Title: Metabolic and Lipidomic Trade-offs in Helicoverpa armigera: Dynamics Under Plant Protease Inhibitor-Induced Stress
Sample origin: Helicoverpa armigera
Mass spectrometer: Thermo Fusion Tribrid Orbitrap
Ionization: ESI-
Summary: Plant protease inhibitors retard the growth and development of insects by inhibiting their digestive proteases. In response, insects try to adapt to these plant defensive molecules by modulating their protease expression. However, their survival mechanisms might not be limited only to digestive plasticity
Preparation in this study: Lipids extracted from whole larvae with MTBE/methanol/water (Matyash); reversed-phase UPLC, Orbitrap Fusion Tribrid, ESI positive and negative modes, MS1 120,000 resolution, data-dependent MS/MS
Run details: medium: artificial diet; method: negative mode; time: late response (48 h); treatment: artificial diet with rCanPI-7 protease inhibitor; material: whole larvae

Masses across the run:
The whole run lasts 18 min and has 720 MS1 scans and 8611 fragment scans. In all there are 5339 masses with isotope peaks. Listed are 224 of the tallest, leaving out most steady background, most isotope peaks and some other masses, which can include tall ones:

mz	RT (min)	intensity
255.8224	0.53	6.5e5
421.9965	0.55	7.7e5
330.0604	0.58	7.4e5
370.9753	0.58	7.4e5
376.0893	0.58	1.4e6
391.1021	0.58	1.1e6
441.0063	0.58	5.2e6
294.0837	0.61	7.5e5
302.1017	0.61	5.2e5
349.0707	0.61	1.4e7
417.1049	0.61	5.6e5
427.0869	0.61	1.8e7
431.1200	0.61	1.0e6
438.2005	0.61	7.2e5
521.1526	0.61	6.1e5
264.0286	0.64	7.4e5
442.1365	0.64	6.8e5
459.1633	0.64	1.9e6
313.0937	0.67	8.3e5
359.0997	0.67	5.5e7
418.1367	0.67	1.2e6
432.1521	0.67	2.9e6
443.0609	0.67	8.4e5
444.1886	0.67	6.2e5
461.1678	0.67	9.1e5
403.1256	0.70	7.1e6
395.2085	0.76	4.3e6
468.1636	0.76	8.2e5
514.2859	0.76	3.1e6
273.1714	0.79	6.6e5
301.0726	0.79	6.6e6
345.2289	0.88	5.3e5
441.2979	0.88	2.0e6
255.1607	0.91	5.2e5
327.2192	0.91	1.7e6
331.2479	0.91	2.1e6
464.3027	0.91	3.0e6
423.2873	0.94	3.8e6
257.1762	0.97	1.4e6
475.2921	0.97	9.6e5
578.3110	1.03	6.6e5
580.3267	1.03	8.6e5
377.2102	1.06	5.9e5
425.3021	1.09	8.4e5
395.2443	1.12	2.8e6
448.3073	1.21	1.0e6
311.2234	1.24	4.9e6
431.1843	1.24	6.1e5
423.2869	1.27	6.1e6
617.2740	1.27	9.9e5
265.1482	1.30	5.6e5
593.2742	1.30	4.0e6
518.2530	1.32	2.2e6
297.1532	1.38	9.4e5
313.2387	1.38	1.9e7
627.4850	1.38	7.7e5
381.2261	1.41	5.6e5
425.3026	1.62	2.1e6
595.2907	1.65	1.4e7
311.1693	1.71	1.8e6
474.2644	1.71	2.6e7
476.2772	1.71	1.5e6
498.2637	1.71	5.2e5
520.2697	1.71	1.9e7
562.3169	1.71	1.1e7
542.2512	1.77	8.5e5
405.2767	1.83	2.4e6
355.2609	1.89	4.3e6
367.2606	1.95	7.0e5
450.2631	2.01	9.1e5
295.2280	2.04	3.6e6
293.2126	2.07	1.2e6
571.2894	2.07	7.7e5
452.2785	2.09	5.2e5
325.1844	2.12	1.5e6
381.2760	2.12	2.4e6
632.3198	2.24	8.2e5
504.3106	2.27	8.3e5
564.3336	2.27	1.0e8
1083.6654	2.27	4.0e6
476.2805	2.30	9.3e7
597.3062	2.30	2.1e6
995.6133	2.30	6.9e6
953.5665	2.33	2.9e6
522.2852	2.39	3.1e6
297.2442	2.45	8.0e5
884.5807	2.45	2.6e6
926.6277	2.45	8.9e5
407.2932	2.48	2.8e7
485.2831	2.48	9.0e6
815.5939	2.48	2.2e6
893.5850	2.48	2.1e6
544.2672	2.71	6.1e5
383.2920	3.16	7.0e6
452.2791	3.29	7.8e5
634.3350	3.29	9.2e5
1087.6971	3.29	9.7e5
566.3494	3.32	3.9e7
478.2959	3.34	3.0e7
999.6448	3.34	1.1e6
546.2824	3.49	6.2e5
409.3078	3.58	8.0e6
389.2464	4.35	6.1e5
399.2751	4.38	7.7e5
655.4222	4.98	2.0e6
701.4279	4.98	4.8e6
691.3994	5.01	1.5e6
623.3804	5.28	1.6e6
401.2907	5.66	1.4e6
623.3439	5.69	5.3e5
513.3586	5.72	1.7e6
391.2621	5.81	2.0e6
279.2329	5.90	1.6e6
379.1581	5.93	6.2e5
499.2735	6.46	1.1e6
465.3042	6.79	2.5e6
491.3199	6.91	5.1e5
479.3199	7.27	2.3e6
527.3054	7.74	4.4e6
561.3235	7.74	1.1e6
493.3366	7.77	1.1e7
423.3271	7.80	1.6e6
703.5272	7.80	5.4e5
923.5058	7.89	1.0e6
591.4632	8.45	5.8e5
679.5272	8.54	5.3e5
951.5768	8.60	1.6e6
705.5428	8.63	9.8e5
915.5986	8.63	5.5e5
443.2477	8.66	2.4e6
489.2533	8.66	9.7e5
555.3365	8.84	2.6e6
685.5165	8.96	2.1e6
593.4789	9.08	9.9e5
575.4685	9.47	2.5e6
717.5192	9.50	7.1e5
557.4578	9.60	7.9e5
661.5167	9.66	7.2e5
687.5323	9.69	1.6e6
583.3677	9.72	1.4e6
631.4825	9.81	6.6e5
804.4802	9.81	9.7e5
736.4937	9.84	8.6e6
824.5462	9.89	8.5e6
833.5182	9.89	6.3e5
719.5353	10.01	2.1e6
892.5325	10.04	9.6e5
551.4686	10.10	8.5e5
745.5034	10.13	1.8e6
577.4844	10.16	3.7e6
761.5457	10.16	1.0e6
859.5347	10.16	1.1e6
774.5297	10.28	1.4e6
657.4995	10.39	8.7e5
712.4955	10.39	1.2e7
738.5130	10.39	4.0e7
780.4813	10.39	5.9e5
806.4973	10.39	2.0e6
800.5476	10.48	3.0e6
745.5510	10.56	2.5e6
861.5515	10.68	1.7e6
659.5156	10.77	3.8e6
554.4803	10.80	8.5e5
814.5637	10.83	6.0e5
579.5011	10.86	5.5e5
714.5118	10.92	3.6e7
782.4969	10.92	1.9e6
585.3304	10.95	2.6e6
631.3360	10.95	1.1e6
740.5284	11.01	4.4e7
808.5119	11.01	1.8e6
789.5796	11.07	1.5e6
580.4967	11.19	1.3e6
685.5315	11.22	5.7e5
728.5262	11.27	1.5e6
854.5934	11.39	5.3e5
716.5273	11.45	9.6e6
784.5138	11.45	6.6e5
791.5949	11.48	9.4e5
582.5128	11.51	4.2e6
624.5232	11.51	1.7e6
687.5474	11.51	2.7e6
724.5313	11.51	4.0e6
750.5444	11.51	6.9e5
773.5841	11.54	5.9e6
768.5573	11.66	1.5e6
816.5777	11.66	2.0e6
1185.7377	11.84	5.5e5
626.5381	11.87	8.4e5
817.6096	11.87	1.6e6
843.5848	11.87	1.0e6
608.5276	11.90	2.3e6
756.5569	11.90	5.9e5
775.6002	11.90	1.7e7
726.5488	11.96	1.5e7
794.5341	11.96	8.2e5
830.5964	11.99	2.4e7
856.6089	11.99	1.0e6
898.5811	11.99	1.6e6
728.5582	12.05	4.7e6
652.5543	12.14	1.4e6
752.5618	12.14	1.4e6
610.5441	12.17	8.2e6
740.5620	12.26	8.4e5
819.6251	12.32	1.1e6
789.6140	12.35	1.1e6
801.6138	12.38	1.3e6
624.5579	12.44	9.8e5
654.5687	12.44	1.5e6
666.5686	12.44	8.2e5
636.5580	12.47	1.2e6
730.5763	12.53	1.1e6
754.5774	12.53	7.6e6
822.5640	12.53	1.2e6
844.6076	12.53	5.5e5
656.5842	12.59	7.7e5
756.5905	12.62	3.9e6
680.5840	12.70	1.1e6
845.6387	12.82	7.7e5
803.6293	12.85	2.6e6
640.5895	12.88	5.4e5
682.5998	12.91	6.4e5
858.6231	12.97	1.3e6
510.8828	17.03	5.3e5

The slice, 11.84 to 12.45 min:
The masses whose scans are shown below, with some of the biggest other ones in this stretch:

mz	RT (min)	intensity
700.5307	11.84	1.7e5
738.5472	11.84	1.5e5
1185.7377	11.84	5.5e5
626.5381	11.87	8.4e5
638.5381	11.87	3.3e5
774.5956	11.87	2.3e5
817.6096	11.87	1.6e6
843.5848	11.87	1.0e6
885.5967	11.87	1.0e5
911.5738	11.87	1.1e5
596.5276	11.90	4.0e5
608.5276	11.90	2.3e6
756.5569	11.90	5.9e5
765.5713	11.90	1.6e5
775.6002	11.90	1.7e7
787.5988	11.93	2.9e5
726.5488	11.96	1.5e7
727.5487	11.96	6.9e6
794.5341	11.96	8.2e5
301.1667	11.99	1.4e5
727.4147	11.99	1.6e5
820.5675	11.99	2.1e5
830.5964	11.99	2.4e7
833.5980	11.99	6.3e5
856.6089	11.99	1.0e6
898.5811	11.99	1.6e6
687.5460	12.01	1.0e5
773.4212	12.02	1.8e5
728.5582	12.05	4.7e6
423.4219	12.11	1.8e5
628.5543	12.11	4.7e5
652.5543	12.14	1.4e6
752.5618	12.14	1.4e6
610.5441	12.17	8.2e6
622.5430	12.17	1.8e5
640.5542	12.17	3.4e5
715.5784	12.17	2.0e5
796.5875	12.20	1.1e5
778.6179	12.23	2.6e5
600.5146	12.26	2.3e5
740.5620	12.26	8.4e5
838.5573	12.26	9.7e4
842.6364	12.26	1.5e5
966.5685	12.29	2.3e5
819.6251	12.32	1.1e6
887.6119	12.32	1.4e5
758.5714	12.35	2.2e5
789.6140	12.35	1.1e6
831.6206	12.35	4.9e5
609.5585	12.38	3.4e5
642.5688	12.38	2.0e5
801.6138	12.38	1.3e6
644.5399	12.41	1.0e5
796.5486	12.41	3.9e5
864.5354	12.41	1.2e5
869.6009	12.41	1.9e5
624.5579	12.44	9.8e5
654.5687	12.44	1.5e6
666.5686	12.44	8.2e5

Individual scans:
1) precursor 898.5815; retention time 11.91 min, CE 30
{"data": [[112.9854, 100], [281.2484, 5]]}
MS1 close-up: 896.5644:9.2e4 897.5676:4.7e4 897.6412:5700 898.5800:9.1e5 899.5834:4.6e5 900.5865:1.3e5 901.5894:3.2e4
Composition C46H86NNaO12P-; not identified further. Another ion of the same compound would help confirm this. Estimated probability 0.98.
Fragment ions:
112.9854: C2H2NaO4-
281.2484: C18H33O2-

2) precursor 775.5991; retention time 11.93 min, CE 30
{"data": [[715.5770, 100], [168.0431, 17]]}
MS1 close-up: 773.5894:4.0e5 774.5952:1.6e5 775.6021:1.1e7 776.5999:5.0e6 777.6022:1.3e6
[M+HCOO]- of SM 36:1;O2, C41H83N2O6P. Estimated probability 0.96.
Fragment ions:
168.0431: C4H11NO4P-
715.5770: C40H80N2O6P- (loss of C2H4O2)

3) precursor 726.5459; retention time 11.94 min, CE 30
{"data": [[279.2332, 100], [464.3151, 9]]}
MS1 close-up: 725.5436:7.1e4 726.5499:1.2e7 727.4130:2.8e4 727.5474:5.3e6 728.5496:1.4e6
Likely formula C41H78NO7P ([M-H]-, ion C41H77NO7P-). Estimated probability 1.00. Likely class: Glycerophospholipids.
Fragment ions:
279.2332: C18H31O2-
464.3151: C23H47NO6P-

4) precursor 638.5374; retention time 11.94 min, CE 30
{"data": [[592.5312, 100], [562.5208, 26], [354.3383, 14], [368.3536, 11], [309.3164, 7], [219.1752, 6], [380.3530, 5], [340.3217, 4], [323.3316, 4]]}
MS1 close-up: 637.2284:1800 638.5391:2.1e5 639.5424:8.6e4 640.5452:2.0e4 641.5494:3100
Composition C38H72NO6-; not identified further. Estimated probability 0.90. Likely class: Fatty Acyls.
Fragment ions:
219.1752: C15H23O-
309.3164: C21H41O-
323.3316: C22H43O-
340.3217: C21H42NO2-
354.3383: C22H44NO2-
368.3536: C23H46NO2-
380.3530: C24H46NO2-
562.5208: C36H68NO3- (loss of C2H4O3)
592.5312: C37H70NO4- (loss of CH2O2)

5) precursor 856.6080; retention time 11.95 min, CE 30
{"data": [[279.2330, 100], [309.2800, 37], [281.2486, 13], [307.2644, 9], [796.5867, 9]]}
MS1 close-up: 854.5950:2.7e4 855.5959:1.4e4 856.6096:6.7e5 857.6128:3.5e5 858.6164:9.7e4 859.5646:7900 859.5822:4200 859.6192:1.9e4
The fragments point to phosphatidylcholine: PC 18:2_20:1, C46H86NO8P, [M+HCOO]-. Double-bond positions are not determined.
Fragment ions:
279.2330: C18H31O2-
281.2486: C18H33O2-
307.2644: C20H35O2-
309.2800: C20H37O2-
796.5867: C45H83NO8P- (loss of C2H4O2)

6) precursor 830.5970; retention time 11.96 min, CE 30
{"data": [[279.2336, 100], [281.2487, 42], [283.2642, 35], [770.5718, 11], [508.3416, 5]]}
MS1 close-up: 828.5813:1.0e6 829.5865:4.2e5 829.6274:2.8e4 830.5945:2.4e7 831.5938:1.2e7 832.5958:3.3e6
Level 3: PC 36:2 | C44H84NO8P | [M+HCOO]-. Sum composition; the individual chains are not resolved.
Fragment ions:
279.2336: C18H31O2-
281.2487: C18H33O2-
283.2642: C18H35O2-
508.3416: C25H51NO7P-
770.5718: C43H81NO8P- (loss of C2H4O2)

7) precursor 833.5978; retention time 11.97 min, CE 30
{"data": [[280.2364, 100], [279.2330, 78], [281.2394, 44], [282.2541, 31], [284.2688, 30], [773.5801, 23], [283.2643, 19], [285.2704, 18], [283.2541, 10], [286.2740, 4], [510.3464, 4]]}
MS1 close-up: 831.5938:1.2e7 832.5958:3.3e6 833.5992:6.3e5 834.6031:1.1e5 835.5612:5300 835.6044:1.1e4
Best ion formula, uncertain: C44H86N2O10P-. Another ion of the same compound would help confirm this. Estimated probability 0.57.
Fragment ions:
279.2330: C18H31O2-
283.2643: C18H35O2-
510.3464: C28H48NO7-
773.5801: C42H82N2O8P- (loss of C2H4O2)

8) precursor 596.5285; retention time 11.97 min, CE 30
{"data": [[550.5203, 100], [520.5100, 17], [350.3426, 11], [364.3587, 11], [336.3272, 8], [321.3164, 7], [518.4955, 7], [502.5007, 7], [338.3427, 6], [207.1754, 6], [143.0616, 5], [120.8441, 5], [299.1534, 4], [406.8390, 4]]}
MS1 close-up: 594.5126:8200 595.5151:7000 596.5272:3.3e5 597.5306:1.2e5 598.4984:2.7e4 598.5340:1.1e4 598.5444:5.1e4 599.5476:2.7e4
Composition C36H70NO5-; not identified further. Estimated probability 0.98. Likely class: Sphingolipids.
Fragment ions:
207.1754: C14H23O-
321.3164: C22H41O-
336.3272: C22H42NO-
338.3427: C22H44NO-
350.3426: C23H44NO-
364.3587: C24H46NO-
502.5007: C34H64NO- (loss of C2H6O4)
518.4955: C34H64NO2- (loss of C2H6O3)
520.5100: C34H66NO2- (loss of C2H4O3)
550.5203: C35H68NO3- (loss of CH2O2)

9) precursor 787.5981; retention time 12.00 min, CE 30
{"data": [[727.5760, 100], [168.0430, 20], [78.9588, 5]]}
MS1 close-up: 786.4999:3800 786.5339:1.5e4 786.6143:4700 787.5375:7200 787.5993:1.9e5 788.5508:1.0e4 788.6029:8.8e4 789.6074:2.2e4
Lipid: SM 37:2;O2 (C42H83N2O6P, [M+HCOO]-).
Fragment ions:
78.9588: O3P-
168.0430: C4H11NO4P-
727.5760: C41H80N2O6P- (loss of C2H4O2)

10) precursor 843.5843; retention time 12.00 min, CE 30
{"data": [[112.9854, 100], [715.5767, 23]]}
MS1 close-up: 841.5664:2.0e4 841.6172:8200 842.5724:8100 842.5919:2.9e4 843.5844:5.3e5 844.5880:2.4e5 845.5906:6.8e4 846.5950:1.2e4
Appears at about the same time as scan 2, and together they fit one molecule, C41H83N2O6P, as [M+HCOO]- there and [M+HCOO+HCOONa]- here. The ion is then C43H85N2NaO10P-.
Fragment ions:
112.9854: C2H2NaO4-

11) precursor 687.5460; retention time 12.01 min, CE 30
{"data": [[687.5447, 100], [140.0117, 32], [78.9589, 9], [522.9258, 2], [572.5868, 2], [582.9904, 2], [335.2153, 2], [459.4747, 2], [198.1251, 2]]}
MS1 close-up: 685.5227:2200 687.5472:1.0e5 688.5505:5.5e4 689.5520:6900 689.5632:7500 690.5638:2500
Likely formula C38H77N2O6P ([M-H]-, ion C38H76N2O6P-). Estimated probability 0.93. Likely class: Organic phosphoric acids and derivatives.
Fragment ions:
78.9589: O3P-
140.0117: C2H7NO4P-
198.1251: C7H21NO3P-
687.5447: C38H76N2O6P- (precursor)

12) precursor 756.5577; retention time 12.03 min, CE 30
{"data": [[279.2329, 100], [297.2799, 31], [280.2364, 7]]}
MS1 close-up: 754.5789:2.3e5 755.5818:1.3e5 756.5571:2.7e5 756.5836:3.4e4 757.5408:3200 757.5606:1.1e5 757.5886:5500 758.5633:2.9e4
Level 3: PE 18:2_19:0 | C42H80NO8P | [M-H]-. Chain lengths come from the fragments; sn-positions and double-bond positions are open.
Fragment ions:
279.2329: C18H31O2-
297.2799: C19H37O2-

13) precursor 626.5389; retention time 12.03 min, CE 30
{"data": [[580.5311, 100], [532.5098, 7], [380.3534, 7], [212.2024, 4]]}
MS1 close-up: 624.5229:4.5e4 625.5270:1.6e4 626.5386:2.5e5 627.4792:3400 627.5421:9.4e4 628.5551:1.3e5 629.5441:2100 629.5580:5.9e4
Composition C37H72NO6-; not identified further. Estimated probability 0.99. Likely class: Organooxygen compounds.
Fragment ions:
212.2024: C13H26NO-
380.3534: C24H46NO2-
532.5098: C35H66NO2- (loss of C2H6O4)
580.5311: C36H70NO4- (loss of CH2O2)

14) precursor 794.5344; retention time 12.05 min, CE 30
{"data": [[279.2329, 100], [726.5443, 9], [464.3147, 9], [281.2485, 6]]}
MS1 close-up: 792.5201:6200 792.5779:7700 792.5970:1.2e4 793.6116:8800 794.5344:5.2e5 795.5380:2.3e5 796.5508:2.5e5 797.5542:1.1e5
Elutes with scan 3, and the two masses fit one molecule, C41H78NO7P, as [M-H]- there and [M-H+HCOONa]- here. [M-H+HCOONa]- of PE O-36:3, C41H78NO7P. Another ion of the same compound would help confirm this. Estimated probability 0.90.
Fragment ions:
279.2329: C18H31O2-
281.2485: C18H33O2-

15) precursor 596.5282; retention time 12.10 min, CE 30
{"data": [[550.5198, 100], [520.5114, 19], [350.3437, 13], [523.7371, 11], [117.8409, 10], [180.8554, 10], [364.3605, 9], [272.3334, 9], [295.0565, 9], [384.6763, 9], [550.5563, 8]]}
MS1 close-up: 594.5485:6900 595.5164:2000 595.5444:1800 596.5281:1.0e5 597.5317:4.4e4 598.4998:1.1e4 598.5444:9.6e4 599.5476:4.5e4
Composition C36H70NO5-; not identified further. Estimated probability 0.99. Likely class: Sphingolipids.
Fragment ions:
350.3437: C23H44NO-
364.3605: C24H46NO-
520.5114: C34H66NO2- (loss of C2H4O3)
550.5198: C35H68NO3- (loss of CH2O2)

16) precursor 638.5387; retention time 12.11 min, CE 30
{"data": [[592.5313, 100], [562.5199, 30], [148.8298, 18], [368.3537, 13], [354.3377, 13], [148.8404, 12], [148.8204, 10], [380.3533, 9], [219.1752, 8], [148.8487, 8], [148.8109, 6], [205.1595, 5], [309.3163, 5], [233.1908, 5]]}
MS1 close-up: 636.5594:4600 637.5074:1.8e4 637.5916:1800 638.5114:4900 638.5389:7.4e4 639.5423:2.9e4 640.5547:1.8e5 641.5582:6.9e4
Composition C38H72NO6-; not identified further. Estimated probability 0.90. Likely class: Fatty Acyls.
Fragment ions:
205.1595: C14H21O-
219.1752: C15H23O-
233.1908: C16H25O-
309.3163: C21H41O-
354.3377: C22H44NO2-
368.3537: C23H46NO2-
380.3533: C24H46NO2-
562.5199: C36H68NO3- (loss of C2H4O3)
592.5313: C37H70NO4- (loss of CH2O2)

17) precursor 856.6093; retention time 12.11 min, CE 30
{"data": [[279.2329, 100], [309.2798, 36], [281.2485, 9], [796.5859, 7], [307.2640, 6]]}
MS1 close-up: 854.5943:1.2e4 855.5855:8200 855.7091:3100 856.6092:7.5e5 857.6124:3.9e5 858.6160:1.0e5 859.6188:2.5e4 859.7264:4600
PC 18:2_20:1, C46H86NO8P, [M+HCOO]-; phosphatidylcholine by its class-specific fragments. Chain lengths come from the fragments; sn-positions and double-bond positions are open.
Fragment ions:
279.2329: C18H31O2-
281.2485: C18H33O2-
307.2640: C20H35O2-
309.2798: C20H37O2-
796.5859: C45H83NO8P- (loss of C2H4O2)

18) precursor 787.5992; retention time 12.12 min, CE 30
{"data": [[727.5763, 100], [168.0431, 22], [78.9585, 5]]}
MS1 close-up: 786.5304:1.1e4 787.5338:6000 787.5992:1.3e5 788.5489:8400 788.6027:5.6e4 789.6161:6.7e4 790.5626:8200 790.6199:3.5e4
SM 37:2;O2, C42H83N2O6P, [M+HCOO]-; sphingomyelin by its class-specific fragments. Sum composition; the individual chains are not resolved.
Fragment ions:
78.9585: O3P-
168.0431: C4H11NO4P-
727.5763: C41H80N2O6P- (loss of C2H4O2)

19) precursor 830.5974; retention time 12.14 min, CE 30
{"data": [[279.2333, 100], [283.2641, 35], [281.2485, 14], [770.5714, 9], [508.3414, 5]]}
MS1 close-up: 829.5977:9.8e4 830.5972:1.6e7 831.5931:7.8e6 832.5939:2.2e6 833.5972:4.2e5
Level 3: PC 36:2 | C44H84NO8P | [M+HCOO]-. Only the total of carbons and double bonds is known.
Fragment ions:
279.2333: C18H31O2-
281.2485: C18H33O2-
283.2641: C18H35O2-
508.3414: C25H51NO7P-
770.5714: C43H81NO8P- (loss of C2H4O2)

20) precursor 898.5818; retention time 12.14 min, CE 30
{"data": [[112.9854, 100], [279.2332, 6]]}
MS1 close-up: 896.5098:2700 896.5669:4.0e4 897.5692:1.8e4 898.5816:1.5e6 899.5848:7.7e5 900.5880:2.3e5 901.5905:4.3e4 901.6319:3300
Elutes with scan 6, and together they fit one molecule, C44H84NO8P, as [M+HCOO]- there and [M+HCOO+HCOONa]- here. So this ion is probably C46H86NNaO12P-.
Fragment ions:
112.9854: C2H2NaO4-
279.2332: C18H31O2-

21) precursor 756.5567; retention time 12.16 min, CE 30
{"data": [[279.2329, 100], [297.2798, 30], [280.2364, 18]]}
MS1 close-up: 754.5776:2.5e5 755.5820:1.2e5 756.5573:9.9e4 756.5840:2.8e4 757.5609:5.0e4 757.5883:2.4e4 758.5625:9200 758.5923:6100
Level 3: PE 18:2_19:0 | C42H80NO8P | [M-H]-. Double-bond positions are not determined.
Fragment ions:
279.2329: C18H31O2-
297.2798: C19H37O2-

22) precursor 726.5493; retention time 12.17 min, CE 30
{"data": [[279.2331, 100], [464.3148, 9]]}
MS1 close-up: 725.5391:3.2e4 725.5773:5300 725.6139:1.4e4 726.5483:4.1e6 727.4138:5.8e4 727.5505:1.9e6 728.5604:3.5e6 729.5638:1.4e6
Appears at about the same time as scan 14, and the two masses fit one molecule, C41H78NO7P, as [M-H+HCOONa]- there and [M-H]- here. So this ion is probably C41H77NO7P-.
Fragment ions:
279.2331: C18H31O2-
464.3148: C23H47NO6P-

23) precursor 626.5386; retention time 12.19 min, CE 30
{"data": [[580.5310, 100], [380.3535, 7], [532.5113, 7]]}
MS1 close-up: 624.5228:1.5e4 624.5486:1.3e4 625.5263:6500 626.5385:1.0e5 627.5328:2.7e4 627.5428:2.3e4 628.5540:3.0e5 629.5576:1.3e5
Composition C37H72NO6-; not identified further. Estimated probability 0.99.
Fragment ions:
380.3535: C24H46NO2-
532.5113: C35H66NO2- (loss of C2H6O4)
580.5310: C36H70NO4- (loss of CH2O2)

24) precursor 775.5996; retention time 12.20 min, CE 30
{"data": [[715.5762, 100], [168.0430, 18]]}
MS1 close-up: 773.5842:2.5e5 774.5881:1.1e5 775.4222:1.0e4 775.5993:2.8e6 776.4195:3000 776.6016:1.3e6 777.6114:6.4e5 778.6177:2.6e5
[M+HCOO]- of SM 36:1;O2, C41H83N2O6P. Estimated probability 0.96.
Fragment ions:
168.0430: C4H11NO4P-
715.5762: C40H80N2O6P- (loss of C2H4O2)

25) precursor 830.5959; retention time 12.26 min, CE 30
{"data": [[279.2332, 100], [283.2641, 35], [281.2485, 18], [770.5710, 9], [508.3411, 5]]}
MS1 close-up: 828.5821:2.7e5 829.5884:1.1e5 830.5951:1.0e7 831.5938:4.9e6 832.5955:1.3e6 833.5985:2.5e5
Fragments are those of a phosphatidylcholine. Mass fits PC 36:2, C44H84NO8P, as [M+HCOO]-.
Fragment ions:
279.2332: C18H31O2-
281.2485: C18H33O2-
283.2641: C18H35O2-
508.3411: C25H51NO7P-
770.5710: C43H81NO8P- (loss of C2H4O2)

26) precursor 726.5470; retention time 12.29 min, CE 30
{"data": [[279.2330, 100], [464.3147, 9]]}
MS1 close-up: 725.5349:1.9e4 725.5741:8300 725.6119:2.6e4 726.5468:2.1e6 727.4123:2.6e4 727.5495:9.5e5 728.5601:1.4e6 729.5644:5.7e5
This mass peaks at the same time as that of scan 14, and the two masses fit one molecule, C41H78NO7P, as [M-H+HCOONa]- there and [M-H]- here. That would make the ion C41H77NO7P-.
Fragment ions:
279.2330: C18H31O2-
464.3147: C23H47NO6P-

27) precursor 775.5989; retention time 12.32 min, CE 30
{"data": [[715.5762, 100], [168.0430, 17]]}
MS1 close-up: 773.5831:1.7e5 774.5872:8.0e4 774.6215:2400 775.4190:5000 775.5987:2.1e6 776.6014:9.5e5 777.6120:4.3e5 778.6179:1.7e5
[M+HCOO]- of SM 36:1;O2, C41H83N2O6P. Estimated probability 0.96.
Fragment ions:
168.0430: C4H11NO4P-
715.5762: C40H80N2O6P- (loss of C2H4O2)

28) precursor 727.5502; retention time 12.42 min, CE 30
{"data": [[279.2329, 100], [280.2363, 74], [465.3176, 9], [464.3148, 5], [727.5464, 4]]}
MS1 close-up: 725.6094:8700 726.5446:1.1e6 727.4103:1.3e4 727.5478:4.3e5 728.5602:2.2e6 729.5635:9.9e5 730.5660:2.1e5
Likely the lipid PE O-36:3 (C41H78NO7P, [M-H]-). The selected precursor is its M+1 isotope peak. Estimated probability 0.89.

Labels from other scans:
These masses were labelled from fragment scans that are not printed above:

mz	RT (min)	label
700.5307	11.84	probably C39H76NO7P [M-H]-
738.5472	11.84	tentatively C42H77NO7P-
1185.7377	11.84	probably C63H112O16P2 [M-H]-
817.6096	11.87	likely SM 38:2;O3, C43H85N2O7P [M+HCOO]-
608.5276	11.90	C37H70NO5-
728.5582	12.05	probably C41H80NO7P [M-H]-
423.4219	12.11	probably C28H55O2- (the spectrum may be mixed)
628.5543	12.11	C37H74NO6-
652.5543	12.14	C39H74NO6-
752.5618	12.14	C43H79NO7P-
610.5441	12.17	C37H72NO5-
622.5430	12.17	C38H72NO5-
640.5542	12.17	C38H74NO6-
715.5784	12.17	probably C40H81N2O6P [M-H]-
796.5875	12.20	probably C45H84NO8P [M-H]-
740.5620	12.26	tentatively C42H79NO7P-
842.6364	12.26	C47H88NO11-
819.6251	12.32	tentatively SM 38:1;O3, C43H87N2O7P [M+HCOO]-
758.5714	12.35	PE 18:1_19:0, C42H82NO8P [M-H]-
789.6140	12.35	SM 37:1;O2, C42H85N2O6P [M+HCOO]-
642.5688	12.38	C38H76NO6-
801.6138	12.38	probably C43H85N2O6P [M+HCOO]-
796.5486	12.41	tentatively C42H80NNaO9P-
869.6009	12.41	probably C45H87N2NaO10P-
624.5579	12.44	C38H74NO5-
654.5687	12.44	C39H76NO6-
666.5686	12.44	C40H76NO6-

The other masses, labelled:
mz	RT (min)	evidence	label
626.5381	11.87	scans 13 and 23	C37H72NO6-
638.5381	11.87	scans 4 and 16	C38H72NO6-
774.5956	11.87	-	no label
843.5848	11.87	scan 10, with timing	probably [M+HCOO+HCOONa]- of the molecule that gives 775.6002 (SM 36:1;O2)
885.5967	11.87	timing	probably [M+HCOO+HCOONa]- of the molecule that gives 817.6096 (likely SM 38:2;O3)
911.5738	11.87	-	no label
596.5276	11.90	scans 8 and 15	C36H70NO5-
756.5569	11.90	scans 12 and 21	PE 18:2_19:0, C42H80NO8P [M-H]-
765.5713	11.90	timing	probably [M+Cl]- of the molecule that gives 775.6002 (SM 36:1;O2)
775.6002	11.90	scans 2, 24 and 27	SM 36:1;O2, C41H83N2O6P [M+HCOO]-
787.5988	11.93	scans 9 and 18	SM 37:2;O2, C42H83N2O6P [M+HCOO]-
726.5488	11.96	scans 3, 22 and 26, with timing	probably [M-H]- of the molecule that gives 794.5341 (likely PE O-36:3)
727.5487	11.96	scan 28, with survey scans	probably an isotope peak of 726.5488
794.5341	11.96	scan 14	likely PE O-36:3, C41H78NO7P [M-H+HCOONa]-
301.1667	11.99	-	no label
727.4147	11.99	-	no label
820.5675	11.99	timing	probably [M+Cl]- of the molecule that gives 830.5964 (PC 36:2)
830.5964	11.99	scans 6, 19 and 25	PC 36:2, C44H84NO8P [M+HCOO]-
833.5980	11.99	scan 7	tentatively C44H86N2O10P-
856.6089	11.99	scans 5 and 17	PC 18:2_20:1, C46H86NO8P [M+HCOO]-
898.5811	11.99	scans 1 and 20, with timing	probably [M+HCOO+HCOONa]- of the molecule that gives 830.5964 (PC 36:2)
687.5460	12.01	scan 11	probably C38H77N2O6P [M-H]-
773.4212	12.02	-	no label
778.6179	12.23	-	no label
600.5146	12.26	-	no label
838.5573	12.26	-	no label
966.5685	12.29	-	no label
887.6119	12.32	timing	probably [M+HCOO+HCOONa]- of the molecule that gives 819.6251 (tentatively SM 38:1;O3)
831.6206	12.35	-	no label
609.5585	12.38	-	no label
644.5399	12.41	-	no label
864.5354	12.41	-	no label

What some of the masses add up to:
- At 11.87 min, 2 masses probably come from one molecule, likely SM 38:2;O3 (C43H85N2O7P): 817.6096 [M+HCOO]- and 885.5967 [M+HCOO+HCOONa]-.
- At 11.90 min, 3 masses probably come from one molecule, SM 36:1;O2 (C41H83N2O6P): 775.6002 [M+HCOO]-, 765.5713 [M+Cl]- and 843.5848 [M+HCOO+HCOONa]-.
- At 11.96 min, 2 masses probably come from one molecule, likely PE O-36:3 (C41H78NO7P): 794.5341 [M-H+HCOONa]- and 726.5488 [M-H]-.
- At 11.99 min, 3 masses probably come from one molecule, PC 36:2 (C44H84NO8P): 830.5964 [M+HCOO]-, 820.5675 [M+Cl]- and 898.5811 [M+HCOO+HCOONa]-.
- At 12.32 min, 2 masses probably come from one molecule, tentatively SM 38:1;O3 (C43H87N2O7P): 819.6251 [M+HCOO]- and 887.6119 [M+HCOO+HCOONa]-.